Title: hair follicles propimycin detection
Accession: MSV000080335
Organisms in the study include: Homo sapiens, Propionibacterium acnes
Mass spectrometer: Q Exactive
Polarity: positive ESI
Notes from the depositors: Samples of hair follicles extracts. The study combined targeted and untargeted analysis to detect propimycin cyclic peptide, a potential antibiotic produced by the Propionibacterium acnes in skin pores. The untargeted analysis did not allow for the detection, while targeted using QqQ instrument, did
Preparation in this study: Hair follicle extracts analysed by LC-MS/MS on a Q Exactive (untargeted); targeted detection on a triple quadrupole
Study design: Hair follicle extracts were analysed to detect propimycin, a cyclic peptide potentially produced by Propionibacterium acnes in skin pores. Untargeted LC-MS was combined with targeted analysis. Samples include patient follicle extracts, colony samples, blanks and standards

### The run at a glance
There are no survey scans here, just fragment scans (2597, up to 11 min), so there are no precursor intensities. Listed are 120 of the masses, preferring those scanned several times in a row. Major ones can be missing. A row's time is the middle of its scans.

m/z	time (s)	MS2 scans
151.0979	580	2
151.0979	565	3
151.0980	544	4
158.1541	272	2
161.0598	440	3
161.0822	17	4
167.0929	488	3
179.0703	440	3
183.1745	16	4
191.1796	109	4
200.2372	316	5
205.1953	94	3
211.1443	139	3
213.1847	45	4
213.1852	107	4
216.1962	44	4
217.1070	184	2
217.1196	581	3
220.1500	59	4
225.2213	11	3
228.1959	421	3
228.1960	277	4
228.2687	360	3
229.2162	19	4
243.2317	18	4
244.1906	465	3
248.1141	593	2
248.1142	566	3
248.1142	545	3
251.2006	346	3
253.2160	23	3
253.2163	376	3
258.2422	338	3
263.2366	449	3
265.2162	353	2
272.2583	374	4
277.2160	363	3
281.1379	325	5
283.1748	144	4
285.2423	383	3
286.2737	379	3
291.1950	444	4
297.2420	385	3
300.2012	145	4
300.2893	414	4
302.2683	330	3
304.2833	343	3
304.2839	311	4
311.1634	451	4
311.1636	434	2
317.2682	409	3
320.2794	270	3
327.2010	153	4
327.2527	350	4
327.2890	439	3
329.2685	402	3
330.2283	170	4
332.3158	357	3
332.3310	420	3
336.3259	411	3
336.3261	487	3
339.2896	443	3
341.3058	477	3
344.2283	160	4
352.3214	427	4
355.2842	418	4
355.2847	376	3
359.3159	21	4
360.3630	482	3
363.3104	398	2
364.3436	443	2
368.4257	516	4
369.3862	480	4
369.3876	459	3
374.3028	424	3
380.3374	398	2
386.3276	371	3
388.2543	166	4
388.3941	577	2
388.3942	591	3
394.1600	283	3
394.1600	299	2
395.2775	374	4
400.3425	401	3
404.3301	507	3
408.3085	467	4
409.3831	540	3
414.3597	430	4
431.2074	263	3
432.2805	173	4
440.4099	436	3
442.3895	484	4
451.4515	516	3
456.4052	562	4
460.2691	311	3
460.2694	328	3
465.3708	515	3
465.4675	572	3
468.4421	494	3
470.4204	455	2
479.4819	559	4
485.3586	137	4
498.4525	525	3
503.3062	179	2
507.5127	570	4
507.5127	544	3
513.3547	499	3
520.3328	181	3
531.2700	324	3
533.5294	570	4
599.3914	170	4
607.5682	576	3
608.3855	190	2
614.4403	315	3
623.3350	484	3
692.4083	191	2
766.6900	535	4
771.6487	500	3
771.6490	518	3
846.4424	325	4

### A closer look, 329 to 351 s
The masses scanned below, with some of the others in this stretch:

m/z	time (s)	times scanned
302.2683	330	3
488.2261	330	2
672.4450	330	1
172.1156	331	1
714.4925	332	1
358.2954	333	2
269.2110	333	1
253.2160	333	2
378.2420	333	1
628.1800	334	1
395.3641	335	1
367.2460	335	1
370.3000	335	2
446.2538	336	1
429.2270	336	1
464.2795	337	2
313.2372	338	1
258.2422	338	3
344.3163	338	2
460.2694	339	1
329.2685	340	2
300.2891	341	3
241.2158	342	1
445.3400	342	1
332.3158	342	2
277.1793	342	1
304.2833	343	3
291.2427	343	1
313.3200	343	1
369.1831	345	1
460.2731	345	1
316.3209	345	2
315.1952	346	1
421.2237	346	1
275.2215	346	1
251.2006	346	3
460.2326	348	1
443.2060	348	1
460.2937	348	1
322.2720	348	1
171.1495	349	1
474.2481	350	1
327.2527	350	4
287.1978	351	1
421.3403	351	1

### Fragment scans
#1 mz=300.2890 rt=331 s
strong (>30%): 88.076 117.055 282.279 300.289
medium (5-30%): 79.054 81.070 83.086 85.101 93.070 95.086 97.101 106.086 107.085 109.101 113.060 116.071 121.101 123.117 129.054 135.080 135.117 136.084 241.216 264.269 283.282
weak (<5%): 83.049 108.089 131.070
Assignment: Ion formula C18H38NO2+; adduct and structure open.
Peak formulas, by exact mass: 300.289 = C18H38NO2+ precursor; 282.279 = C18H36NO+ loss of H2O; 264.269 = C18H34N+ loss of 2 H2O; 241.216 = C15H29O2+ loss of C3H9N; 116.071 = C5H10NO2+; 113.060 = C6H9O2+; 109.101 = C8H13+; 107.085 = C8H11+; 106.086 = C4H12NO2+; 97.101 = C7H13+; 95.086 = C7H11+; 93.070 = C7H9+; 88.076 = C4H10NO+; 85.101 = C6H13+; 83.086 = C6H11+; 83.049 = C5H7O+; 81.070 = C6H9+; 79.054 = C6H7+

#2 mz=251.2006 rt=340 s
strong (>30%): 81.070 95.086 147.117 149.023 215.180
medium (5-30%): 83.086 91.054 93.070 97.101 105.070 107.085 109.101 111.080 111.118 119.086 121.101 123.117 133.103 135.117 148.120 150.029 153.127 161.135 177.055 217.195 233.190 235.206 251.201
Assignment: Ion formula C16H27O2+; adduct and structure open.
Peak formulas, by exact mass: 251.201 = C16H27O2+ precursor; 233.190 = C16H25O+ loss of H2O; 215.180 = C16H23+ loss of 2 H2O; 153.127 = C10H17O+ loss of C6H10O; 147.117 = C11H15+; 119.086 = C9H11+; 111.080 = C7H11O+; 109.101 = C8H13+; 107.085 = C8H11+; 105.070 = C8H9+; 97.101 = C7H13+; 95.086 = C7H11+; 93.070 = C7H9+; 91.054 = C7H7+; 83.086 = C6H11+; 81.070 = C6H9+

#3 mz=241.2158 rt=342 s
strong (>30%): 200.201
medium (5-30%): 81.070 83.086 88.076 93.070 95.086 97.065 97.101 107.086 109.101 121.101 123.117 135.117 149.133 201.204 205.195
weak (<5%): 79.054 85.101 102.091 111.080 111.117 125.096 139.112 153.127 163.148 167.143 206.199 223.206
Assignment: Tentative composition C15H29O2+. Some main peaks are unassigned, so the spectrum may be mixed.

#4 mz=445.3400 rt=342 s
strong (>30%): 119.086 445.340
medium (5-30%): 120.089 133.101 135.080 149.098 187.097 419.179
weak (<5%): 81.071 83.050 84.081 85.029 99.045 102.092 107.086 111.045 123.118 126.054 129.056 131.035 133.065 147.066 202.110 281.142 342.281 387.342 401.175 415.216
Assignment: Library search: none. Formula: undetermined. Low-mass fragments fit 133.101 C10H13+, 119.086 C9H11+, 107.086 C8H11+.

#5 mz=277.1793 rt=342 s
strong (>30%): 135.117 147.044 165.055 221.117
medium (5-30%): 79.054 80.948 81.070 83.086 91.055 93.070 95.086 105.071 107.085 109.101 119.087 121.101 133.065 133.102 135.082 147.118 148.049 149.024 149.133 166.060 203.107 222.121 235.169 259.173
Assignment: Tentatively 3,5-Di-tert-butyl-4-hydroxycinnamic acid, (E)-, CC(C)(C)c1cc(C=CC(=O)O)cc(C(C)(C)C)c1O (C17H24O3, [M+H]+).
Peak formulas, by exact mass: 235.169 = C15H23O2+ loss of C2H2O; 221.117 = C13H17O3+ loss of C4H8; 203.107 = C13H15O2+ loss of C4H10O; 165.055 = C9H9O3+; 149.133 = C11H17+; 149.024 = C8H5O3+; 147.044 = C9H7O2+; 133.102 = C10H13+; 133.065 = C9H9O+; 109.101 = C8H13+; 107.085 = C8H11+; 95.086 = C7H11+; 93.070 = C7H9+; 91.055 = C7H7+; 83.086 = C6H11+; 81.070 = C6H9+; 79.054 = C6H7+
Possible structures for C17H24O3 [M+H]+ (probability): 3,5-Di-tert-butyl-4-hydroxycinnamic acid, (E)-, CC(C)(C)c1cc(C=CC(=O)O)cc(C(C)(C)C)c1O 69%; other 31%

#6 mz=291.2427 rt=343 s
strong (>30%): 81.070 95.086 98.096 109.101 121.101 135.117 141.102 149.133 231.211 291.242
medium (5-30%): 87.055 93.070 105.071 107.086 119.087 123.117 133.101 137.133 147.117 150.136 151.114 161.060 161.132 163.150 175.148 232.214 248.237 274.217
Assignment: Tentative composition C18H31N2O+.
Peak formulas, by exact mass: 291.242 = C18H31N2O+ precursor; 274.217 = C18H28NO+ loss of NH3; 248.237 = C17H30N+ loss of HNCO; 231.211 = C17H27+ loss of CH4N2O; 175.148 = C13H19+; 161.132 = C12H17+; 149.133 = C11H17+; 147.117 = C11H15+; 141.102 = C7H13N2O+; 137.133 = C10H17+; 133.101 = C10H13+; 109.101 = C8H13+; 107.086 = C8H11+; 98.096 = C6H12N+; 95.086 = C7H11+; 93.070 = C7H9+; 87.055 = C3H7N2O+; 81.070 = C6H9+

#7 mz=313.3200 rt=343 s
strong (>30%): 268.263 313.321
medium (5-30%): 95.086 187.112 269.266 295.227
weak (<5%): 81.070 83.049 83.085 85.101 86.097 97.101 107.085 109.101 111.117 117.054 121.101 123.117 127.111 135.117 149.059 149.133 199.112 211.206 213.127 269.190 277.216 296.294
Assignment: [M+H]+ of C19H40N2O; probably N-[3-(dimethylamino)propyl]tetradecanamide, CCCCCCCCCCCCCC(=O)NCCCN(C)C or a near isomer. Class: Fatty Acyls.
Peak formulas, by exact mass: 313.321 = C19H41N2O+ precursor; 296.294 = C19H38NO+ loss of NH3; 268.263 = C17H34NO+ loss of C2H7N; 95.086 = C7H11+

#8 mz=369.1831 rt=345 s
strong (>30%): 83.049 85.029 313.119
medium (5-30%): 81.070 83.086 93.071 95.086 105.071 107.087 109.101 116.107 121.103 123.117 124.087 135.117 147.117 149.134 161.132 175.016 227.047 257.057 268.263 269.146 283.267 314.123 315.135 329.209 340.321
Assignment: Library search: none. Formula: undetermined. Precursor loses C4H8 to 313.119. Low-mass fragments fit 161.132 C12H17+, 147.117 C11H15+, 109.101 C8H13+, 107.087 C8H11+, 95.086 C7H11+, 93.071 C7H9+, 85.029 C4H5O2+, 83.086 C6H11+, 81.070 C6H9+.

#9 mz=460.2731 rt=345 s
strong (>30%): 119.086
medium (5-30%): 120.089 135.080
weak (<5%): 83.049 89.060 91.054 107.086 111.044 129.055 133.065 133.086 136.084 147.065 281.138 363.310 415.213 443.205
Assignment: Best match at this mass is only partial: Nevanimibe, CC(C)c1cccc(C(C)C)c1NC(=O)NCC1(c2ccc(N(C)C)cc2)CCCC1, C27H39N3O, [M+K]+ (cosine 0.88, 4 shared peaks). Formula: undetermined. Low-mass fragments fit 119.086 C9H11+.

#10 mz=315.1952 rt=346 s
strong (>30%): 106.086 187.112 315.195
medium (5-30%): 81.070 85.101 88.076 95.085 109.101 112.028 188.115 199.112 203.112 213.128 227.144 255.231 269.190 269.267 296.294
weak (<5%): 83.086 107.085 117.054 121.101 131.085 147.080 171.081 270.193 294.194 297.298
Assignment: Tentatively CC(C)c1ccc2c(c1)C(=O)CC1C(C)(C(=O)O)CCCC21C (C20H26O3, [M+H]+). Class: Prenol lipids.
Peak formulas, by exact mass: 315.195 = C20H27O3+ precursor; 269.190 = C19H25O+ loss of CH2O2; 227.144 = C16H19O+ loss of C4H8O2; 213.128 = C15H17O+; 199.112 = C14H15O+; 187.112 = C13H15O+; 117.054 = C5H9O3+; 109.101 = C8H13+; 95.085 = C7H11+; 85.101 = C6H13+; 81.070 = C6H9+
Possible structures for C20H26O3 [M+H]+ (probability): CC(C)c1ccc2c(c1)C(=O)CC1C(C)(C(=O)O)CCCC21C 51%; CCc1c(C)ccc2c1C(=O)CC1C(C)(C(=O)O)CCCC21C 3%; other 46%

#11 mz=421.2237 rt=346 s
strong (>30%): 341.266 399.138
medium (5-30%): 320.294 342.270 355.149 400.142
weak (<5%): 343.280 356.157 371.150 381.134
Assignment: Tentatively 2-[2-(2-dodecoxyethoxy)ethoxy]ethyl hydrogen sulfate, CCCCCCCCCCCCOCCOCCOCCOS(=O)(=O)O or a related isomer (C18H38O7S, [M+Na]+). Class: Organic sulfuric acids and derivatives. Another ion of the same compound would help confirm this.
Peak formulas, by exact mass: 341.266 = C18H38NaO4+ loss of SO3

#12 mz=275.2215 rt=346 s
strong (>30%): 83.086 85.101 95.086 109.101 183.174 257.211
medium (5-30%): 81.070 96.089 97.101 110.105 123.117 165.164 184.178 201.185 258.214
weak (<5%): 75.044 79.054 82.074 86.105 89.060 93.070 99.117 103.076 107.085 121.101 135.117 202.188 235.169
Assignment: Probably MG 12:0, C15H30O4, as [M+H]+.
Peak formulas, by exact mass: 257.211 = C15H29O3+ loss of H2O; 201.185 = C12H25O2+ loss of C3H6O2; 183.174 = C12H23O+ loss of C3H8O3; 165.164 = C12H21+; 109.101 = C8H13+; 103.076 = C5H11O2+; 97.101 = C7H13+; 95.086 = C7H11+; 93.070 = C7H9+; 85.101 = C6H13+; 83.086 = C6H11+; 81.070 = C6H9+

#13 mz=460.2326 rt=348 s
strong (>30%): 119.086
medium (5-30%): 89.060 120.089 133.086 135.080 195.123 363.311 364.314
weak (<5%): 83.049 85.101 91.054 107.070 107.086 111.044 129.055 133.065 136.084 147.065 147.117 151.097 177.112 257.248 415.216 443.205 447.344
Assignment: Tentative composition C25H34NO7+.
Peak formulas, by exact mass: 195.123 = C8H19O5+; 135.080 = C9H11O+; 119.086 = C9H11+

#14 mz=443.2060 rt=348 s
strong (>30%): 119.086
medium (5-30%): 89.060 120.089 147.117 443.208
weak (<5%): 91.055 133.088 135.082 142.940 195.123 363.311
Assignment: Appears at about the same time as scan 11, and together they fit one molecule, C18H38O7S, as [M+Na]+ there and [M+2Na-H]+ here. From this scan alone: Tentative composition C25H31O7+.
Peak formulas, by exact mass: 443.208 = C25H31O7+ precursor; 147.117 = C11H15+; 119.086 = C9H11+

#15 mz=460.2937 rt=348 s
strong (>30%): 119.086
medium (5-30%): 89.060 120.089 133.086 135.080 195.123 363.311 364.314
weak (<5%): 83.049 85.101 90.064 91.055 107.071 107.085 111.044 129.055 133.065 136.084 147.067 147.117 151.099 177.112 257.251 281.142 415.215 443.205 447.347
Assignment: Tentatively CCCCCCCCCCCCOCCOCCOCCOCCOS(=O)(=O)O or a related isomer (C20H42O8S, [M+NH4]+). Class: Organic sulfuric acids and derivatives. This scan alone may not settle the call.
Peak formulas, by exact mass: 363.311 = C20H43O5+ loss of H3NO3S; 195.123 = C8H19O5+; 135.080 = C9H11O+; 133.086 = C6H13O3+; 119.086 = C9H11+; 89.060 = C4H9O2+

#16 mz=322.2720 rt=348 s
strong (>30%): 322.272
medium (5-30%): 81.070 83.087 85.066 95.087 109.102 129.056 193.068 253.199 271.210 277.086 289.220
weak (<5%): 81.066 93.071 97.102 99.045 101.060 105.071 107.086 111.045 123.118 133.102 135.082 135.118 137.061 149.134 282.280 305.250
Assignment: Ion formula C18H37NNaO2+; adduct and structure open. Another ion of the same compound would help confirm this.

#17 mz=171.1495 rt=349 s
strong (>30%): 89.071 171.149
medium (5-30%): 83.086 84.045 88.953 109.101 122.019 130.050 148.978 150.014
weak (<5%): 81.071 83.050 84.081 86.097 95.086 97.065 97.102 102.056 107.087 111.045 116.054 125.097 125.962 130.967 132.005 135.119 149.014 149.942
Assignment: Likely formula C9H18N2O ([M+H]+, ion C9H19N2O+).
Peak formulas, by exact mass: 171.149 = C9H19N2O+ precursor; 109.101 = C8H13+ loss of CH6N2O; 95.086 = C7H11+ loss of C2H8N2O; 89.071 = C3H9N2O+ loss of C6H10; 84.045 = C4H6NO+ loss of C5H13N; 83.086 = C6H11+ loss of C3H8N2O; 81.071 = C6H9+ loss of C3H10N2O

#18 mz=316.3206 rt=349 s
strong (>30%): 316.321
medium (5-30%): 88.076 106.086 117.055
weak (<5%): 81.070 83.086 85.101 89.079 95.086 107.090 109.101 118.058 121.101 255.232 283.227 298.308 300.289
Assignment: Ion formula C19H42NO2+; adduct and structure open.
Peak formulas, by exact mass: 316.321 = C19H42NO2+ precursor; 95.086 = C7H11+; 85.101 = C6H13+

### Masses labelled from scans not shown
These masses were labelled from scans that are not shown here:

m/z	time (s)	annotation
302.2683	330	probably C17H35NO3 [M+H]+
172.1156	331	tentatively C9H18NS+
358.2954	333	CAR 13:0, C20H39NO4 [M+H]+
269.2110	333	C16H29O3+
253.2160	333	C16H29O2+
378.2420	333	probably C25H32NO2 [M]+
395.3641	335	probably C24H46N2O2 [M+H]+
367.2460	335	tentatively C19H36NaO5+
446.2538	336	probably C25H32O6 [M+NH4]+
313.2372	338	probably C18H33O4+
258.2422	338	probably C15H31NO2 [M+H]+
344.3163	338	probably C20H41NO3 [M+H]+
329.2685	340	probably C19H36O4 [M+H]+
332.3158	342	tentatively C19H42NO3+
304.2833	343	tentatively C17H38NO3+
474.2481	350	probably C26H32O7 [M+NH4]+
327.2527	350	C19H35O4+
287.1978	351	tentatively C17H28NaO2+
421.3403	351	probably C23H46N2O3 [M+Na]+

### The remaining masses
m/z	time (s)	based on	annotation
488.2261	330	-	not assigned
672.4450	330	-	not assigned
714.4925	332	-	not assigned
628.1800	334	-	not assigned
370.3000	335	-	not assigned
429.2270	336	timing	probably [M+H]+ of the molecule that gives 446.2538 (C25H32O6)
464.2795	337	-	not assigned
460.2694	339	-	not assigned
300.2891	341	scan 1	C18H38NO2+
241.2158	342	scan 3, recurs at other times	tentatively C15H29O2+ (the spectrum may be mixed) (perhaps background, or a peak's tail)
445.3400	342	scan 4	not assigned
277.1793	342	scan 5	tentatively 3,5-Di-tert-butyl-4-hydroxycinnamic acid, (E)-, C17H24O3 [M+H]+, usually a lab contaminant
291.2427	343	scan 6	tentatively C18H31N2O+
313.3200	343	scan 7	likely N-[3-(dimethylamino)propyl]tetradecanamide or an isomer, C19H40N2O [M+H]+, usually a lab contaminant
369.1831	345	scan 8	not assigned
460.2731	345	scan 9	not assigned
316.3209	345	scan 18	C19H42NO2+
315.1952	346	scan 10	tentatively CC(C)c1ccc2c(c1)C(=O)CC1C(C)(C(=O)O)CCCC21C, C20H26O3 [M+H]+
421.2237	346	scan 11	tentatively 2-[2-(2-dodecoxyethoxy)ethoxy]ethyl hydrogen sulfate or an isomer, C18H38O7S [M+Na]+, usually a lab contaminant
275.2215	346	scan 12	likely MG 12:0, C15H30O4 [M+H]+
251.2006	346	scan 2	C16H27O2+
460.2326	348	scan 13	tentatively C25H34NO7+
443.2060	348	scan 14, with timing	tentatively C25H31O7+, though it may just be [M+2Na-H]+ of the molecule that gives 421.2237 (C18H38O7S), usually a lab contaminant
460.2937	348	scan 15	tentatively CCCCCCCCCCCCOCCOCCOCCOCCOS(=O)(=O)O or an isomer, C20H42O8S [M+NH4]+, usually a lab contaminant
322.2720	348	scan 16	probably C18H37NNaO2+
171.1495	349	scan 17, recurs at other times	probably C9H18N2O [M+H]+ (perhaps background, or a peak's tail)

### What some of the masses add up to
- At 336 s, 2 masses probably come from one molecule, C25H32O6: 446.2538 [M+NH4]+ and 429.2270 [M+H]+.